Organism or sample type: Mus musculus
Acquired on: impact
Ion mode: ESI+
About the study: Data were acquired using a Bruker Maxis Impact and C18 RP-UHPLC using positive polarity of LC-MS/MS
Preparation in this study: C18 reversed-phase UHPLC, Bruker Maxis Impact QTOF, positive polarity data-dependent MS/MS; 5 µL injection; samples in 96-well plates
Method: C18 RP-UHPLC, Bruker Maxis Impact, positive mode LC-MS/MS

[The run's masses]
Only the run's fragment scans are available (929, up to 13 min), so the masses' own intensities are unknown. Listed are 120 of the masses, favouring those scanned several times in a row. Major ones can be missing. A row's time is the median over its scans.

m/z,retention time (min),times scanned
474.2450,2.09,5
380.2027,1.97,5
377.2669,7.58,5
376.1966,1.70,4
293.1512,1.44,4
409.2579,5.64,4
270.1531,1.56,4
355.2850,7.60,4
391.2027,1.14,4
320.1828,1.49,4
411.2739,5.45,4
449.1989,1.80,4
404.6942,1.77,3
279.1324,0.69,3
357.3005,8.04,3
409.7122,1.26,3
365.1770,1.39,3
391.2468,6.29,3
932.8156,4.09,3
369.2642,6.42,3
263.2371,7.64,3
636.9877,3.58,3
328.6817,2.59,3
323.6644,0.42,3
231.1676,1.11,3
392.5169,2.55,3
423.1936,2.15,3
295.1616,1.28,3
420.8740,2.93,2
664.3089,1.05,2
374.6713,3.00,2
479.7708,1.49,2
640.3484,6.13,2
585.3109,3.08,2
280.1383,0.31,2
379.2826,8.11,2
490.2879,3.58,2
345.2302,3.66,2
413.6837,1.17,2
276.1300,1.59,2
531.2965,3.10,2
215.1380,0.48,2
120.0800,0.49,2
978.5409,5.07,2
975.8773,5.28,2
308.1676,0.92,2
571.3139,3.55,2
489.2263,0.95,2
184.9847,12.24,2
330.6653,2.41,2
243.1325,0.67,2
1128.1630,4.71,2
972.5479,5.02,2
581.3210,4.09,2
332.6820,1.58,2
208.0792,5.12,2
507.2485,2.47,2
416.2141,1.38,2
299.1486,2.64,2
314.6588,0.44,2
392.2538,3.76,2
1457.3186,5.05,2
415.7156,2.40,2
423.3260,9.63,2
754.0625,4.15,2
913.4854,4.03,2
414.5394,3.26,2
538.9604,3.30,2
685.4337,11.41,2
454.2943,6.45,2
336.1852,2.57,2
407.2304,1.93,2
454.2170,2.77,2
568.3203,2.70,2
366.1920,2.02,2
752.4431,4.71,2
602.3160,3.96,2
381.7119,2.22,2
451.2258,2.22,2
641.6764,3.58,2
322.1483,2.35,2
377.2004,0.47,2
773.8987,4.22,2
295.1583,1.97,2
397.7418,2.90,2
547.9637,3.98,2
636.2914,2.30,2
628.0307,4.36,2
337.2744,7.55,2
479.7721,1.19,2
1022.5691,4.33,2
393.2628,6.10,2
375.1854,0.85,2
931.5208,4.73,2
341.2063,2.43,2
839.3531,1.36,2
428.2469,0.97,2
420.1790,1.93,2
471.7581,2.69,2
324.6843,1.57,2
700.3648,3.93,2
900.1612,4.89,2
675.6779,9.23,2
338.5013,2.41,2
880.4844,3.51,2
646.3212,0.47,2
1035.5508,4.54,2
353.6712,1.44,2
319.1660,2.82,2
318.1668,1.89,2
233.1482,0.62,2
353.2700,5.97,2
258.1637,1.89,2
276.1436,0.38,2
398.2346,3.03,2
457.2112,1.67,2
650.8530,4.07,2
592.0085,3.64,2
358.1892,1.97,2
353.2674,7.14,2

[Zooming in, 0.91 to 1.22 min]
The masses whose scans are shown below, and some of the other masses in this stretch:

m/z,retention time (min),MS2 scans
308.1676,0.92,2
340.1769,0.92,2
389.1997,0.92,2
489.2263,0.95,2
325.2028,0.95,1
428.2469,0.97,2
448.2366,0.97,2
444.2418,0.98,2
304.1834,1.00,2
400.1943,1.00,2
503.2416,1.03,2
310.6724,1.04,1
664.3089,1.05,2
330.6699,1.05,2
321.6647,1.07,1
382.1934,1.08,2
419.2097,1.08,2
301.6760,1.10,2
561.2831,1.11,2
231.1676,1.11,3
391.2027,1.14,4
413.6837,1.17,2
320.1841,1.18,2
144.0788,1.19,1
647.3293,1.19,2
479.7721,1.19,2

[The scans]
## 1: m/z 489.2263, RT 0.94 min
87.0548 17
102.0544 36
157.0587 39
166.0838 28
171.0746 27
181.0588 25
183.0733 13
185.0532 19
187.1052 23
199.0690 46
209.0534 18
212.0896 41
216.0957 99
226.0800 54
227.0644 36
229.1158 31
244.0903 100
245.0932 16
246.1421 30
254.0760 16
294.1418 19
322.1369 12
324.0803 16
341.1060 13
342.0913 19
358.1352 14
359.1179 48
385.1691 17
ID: [M+H]+ of C19H32N6O9; a weak lead is CCC(C)C(NC(=O)C(CC(N)=O)NC(=O)C(CCC(=O)O)NC(=O)C(N)CC(N)=O)C(=O)O or something close to it. Estimated probability 0.52.
Annotated peaks:
- 87.0548: C3H7N2O+
- 102.0544: C4H8NO2+
- 229.1158: C5H17N4O6+
- 254.0760: C10H12N3O5+
- 324.0803: C8H14N5O9+
- 342.0913: C13H16N3O8+
- 358.1352: C13H20N5O7+
- 359.1179: C13H19N4O8+
Structure candidates for C19H32N6O9 [M+H]+, most likely first:
- CCC(C)C(NC(=O)C(CC(N)=O)NC(=O)C(CCC(=O)O)NC(=O)C(N)CC(N)=O)C(=O)O (25%)
- CC(C)CC(NC(=O)C(CC(N)=O)NC(=O)C(CCC(=O)O)NC(=O)C(N)CC(N)=O)C(=O)O (in silico) (8%)
- something else (67%)

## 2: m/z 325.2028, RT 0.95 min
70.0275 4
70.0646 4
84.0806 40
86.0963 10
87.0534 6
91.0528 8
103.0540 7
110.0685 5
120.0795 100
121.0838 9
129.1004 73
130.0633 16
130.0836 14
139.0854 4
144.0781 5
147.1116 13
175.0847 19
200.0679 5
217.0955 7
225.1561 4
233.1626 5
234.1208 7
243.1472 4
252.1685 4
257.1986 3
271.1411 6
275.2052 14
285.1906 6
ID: Small ions: 86.0963 C5H12N+, 84.0806 C5H10N+. Commonly read as 84.0806 (lysine or pipecolate immonium), though other structures fit.

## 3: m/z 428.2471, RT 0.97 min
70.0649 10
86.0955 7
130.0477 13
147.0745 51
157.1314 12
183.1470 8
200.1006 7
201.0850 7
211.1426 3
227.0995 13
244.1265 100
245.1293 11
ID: Likely formula C19H33N5O6 ([M+H]+, ion C19H34N5O6+). Estimated probability 0.97. Class: Polypeptides.
Annotated peaks:
- 70.0649: C4H8N+
- 86.0955: C5H12N+
- 227.0995: C5H15N4O6+
- 244.1265: C5H18N5O6+
Structure candidates for C19H33N5O6 [M+H]+, most likely first:
- CCC(C)C(NC(=O)C(C)N)C(=O)N1CCCC1C(=O)NC(CCC(N)=O)C(=O)O (in silico) (13%)
- CC(C)CC(NC(=O)C(C)N)C(=O)N1CCCC1C(=O)NC(CCC(N)=O)C(=O)O (in silico) (8%)
- something else (79%)

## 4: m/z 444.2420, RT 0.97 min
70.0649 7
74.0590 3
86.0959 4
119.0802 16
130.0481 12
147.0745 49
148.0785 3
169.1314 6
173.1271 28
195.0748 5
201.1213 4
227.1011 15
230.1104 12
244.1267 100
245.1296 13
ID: Ion formula probably C19H34N5O7+. Estimated probability 0.57.
Annotated peaks:
- 70.0649: C4H8N+
- 86.0959: C5H12N+

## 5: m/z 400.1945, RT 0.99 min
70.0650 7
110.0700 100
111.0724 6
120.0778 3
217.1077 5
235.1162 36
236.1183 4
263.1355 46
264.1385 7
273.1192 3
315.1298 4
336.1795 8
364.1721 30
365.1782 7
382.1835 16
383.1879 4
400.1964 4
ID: Losses from the precursor: H2O to 382.1835, 2 H2O to 364.1721. Small ions: 70.0650 C4H8N+.

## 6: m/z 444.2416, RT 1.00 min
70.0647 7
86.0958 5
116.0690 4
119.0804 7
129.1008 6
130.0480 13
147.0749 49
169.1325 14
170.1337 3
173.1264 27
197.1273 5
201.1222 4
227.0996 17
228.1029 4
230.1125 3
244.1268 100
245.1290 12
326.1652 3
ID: Likely formula C19H33N5O7 ([M+H]+, ion C19H34N5O7+). Estimated probability 0.98.
Annotated peaks:
- 70.0647: C4H8N+
- 86.0958: C5H12N+
- 169.1325: C9H17N2O+
- 197.1273: C10H17N2O2+
- 227.0996: C5H15N4O6+
Structure candidates for C19H33N5O7 [M+H]+, most likely first:
- CCC(C)C(NC(=O)C(N)CO)C(=O)N1CCCC1C(=O)NC(CCC(N)=O)C(=O)O (in silico) (13%)
- CC(C)CC(NC(=O)C(N)CO)C(=O)N1CCCC1C(=O)NC(CCC(N)=O)C(=O)O (in silico) (6%)
- something else (81%)

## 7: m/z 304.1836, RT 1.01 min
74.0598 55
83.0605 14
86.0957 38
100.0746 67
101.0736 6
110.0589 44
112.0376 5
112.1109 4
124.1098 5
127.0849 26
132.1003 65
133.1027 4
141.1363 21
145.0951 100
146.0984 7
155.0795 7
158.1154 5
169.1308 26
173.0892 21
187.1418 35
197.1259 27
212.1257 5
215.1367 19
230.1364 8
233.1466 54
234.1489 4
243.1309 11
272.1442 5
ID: Small ions: 86.0957 C5H12N+, 83.0605 C4H7N2+, 74.0598 C3H8NO+. Commonly read as 86.0957 (leucine or isoleucine immonium), though other structures fit.

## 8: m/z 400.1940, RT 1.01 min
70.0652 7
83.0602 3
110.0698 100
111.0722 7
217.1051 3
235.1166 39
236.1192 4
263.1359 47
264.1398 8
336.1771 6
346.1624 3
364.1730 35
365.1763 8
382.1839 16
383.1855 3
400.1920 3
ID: Losses from the precursor: H2O to 382.1839, 2 H2O to 364.1730. Small ions: 70.0652 C4H8N+.

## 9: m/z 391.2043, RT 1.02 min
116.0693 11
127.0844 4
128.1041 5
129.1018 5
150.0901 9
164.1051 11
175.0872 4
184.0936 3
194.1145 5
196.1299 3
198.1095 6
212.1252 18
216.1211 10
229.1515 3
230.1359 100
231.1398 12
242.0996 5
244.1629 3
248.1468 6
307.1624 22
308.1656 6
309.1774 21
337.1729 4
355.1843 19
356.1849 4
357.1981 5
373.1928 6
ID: Likely formula C17H30N2O8 ([M+H]+, ion C17H31N2O8+).

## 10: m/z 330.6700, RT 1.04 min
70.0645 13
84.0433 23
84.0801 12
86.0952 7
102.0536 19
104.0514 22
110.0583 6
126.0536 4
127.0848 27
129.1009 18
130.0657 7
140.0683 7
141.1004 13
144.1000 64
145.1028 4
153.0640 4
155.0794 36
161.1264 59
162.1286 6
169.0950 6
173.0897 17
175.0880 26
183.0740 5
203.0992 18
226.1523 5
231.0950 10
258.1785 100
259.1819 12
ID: Small ions: 130.0657 C9H8N+, 102.0536 C4H8NO2+, 86.0952 C5H12N+, 84.0801 C5H10N+, 70.0645 C4H8N+.

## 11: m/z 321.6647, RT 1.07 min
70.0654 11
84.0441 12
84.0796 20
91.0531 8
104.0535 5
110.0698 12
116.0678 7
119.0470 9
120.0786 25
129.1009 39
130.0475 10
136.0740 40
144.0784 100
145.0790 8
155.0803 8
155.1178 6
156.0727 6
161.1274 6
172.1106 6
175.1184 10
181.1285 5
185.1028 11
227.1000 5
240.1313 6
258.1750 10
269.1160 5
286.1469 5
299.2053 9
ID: Small ions: 84.0796 C5H10N+, 70.0654 C4H8N+. Commonly read as 84.0796 (lysine or pipecolate immonium), though other structures fit.

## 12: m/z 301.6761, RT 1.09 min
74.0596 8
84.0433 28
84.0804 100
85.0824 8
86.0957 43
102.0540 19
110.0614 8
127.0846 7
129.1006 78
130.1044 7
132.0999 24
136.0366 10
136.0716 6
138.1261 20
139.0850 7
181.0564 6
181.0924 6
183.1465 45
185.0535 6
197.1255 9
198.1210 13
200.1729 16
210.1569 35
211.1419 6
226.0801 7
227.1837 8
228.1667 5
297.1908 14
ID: Small ions: 86.0957 C5H12N+, 84.0804 C5H10N+, 74.0596 C3H8NO+. Commonly read as 86.0957 (leucine or isoleucine immonium), 84.0804 (lysine or pipecolate immonium), though other structures fit.

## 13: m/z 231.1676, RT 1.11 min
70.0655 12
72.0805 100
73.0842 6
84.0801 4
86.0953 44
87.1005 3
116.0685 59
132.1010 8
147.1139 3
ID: Small ions: 86.0953 C5H12N+, 72.0805 C4H10N+. Commonly read as 86.0953 (leucine or isoleucine immonium), though other structures fit.

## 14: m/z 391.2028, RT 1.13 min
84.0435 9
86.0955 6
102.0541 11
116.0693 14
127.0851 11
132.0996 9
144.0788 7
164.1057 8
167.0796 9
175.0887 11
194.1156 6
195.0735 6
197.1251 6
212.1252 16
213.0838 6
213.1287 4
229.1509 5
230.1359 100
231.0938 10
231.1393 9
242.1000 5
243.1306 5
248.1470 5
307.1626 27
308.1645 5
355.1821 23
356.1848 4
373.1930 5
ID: Candidate ion formulas, none certain: C16H31N4O5S+ 0.17. Losses from the precursor: 2 H2O to 355.1821. Small ions: 116.0693 C5H10NO2+, 102.0541 C4H8NO2+, 86.0955 C5H12N+.

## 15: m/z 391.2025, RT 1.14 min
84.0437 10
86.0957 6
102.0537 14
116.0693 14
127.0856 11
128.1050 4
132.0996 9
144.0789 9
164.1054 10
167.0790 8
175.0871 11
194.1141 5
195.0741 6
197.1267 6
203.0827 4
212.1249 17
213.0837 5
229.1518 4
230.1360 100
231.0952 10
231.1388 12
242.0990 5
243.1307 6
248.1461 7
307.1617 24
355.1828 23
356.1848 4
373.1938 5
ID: Candidate ion formulas, none certain: C16H31N4O5S+ 0.17. Losses from the precursor: 2 H2O to 355.1828. Small ions: 116.0693 C5H10NO2+, 102.0537 C4H8NO2+, 86.0957 C5H12N+.

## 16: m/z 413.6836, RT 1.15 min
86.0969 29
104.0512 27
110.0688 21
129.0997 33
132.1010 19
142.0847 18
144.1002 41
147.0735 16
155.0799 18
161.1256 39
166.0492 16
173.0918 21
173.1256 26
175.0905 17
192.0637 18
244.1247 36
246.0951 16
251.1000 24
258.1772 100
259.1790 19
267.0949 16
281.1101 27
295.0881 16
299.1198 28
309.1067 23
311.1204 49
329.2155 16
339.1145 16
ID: Small ions: 86.0969 C5H12N+. Commonly read as 86.0969 (leucine or isoleucine immonium), though other structures fit.

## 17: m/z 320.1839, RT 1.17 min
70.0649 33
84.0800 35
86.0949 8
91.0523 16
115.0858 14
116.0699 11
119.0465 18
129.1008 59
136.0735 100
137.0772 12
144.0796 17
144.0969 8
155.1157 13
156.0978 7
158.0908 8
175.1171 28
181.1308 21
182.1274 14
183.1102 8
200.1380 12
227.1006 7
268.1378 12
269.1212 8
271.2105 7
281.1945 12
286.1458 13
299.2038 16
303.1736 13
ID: Small ions: 116.0699 C5H10NO2+, 115.0858 C5H11N2O+, 86.0949 C5H12N+, 84.0800 C5H10N+, 70.0649 C4H8N+. Commonly read as 84.0800 (lysine or pipecolate immonium), 70.0649 (proline immonium), though other structures fit.

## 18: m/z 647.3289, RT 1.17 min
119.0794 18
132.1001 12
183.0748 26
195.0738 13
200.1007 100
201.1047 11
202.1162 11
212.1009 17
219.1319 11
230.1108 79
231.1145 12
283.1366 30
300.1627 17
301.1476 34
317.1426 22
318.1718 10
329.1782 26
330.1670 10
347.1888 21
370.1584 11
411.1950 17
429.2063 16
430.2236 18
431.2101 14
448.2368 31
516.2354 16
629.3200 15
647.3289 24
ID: Best formula C31H41F3N8O4 as [M+H]+; not identified further.
Annotated peaks:
- 629.3200: C31H40F3N8O3+
- 647.3289: C31H42F3N8O4+ precursor

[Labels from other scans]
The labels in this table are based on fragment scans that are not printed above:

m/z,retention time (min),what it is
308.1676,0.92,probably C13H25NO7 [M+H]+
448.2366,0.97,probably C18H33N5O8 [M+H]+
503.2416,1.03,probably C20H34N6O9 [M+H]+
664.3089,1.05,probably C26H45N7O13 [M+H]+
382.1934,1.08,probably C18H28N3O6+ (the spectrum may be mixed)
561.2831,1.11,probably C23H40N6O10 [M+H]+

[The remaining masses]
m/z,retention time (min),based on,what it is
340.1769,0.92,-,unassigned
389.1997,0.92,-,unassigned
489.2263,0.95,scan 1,"tentatively CCC(C)C(NC(=O)C(CC(N)=O)NC(=O)C(CCC(=O)O)NC(=O)C(N)CC(N)=O)C(=O)O or an isomer, C19H32N6O9 [M+H]+"
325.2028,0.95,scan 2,unassigned
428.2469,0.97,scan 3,probably C19H33N5O6 [M+H]+
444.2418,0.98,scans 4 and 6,probably C19H33N5O7 [M+H]+
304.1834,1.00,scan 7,unassigned
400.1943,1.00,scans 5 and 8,unassigned
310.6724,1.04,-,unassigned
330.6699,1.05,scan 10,unassigned
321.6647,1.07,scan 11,unassigned
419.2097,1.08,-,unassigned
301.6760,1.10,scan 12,unassigned
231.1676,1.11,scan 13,unassigned
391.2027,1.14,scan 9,probably C17H30N2O8 [M+H]+
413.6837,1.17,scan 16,unassigned
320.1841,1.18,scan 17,unassigned
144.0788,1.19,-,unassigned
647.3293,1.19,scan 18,probably C31H41F3N8O4 [M+H]+
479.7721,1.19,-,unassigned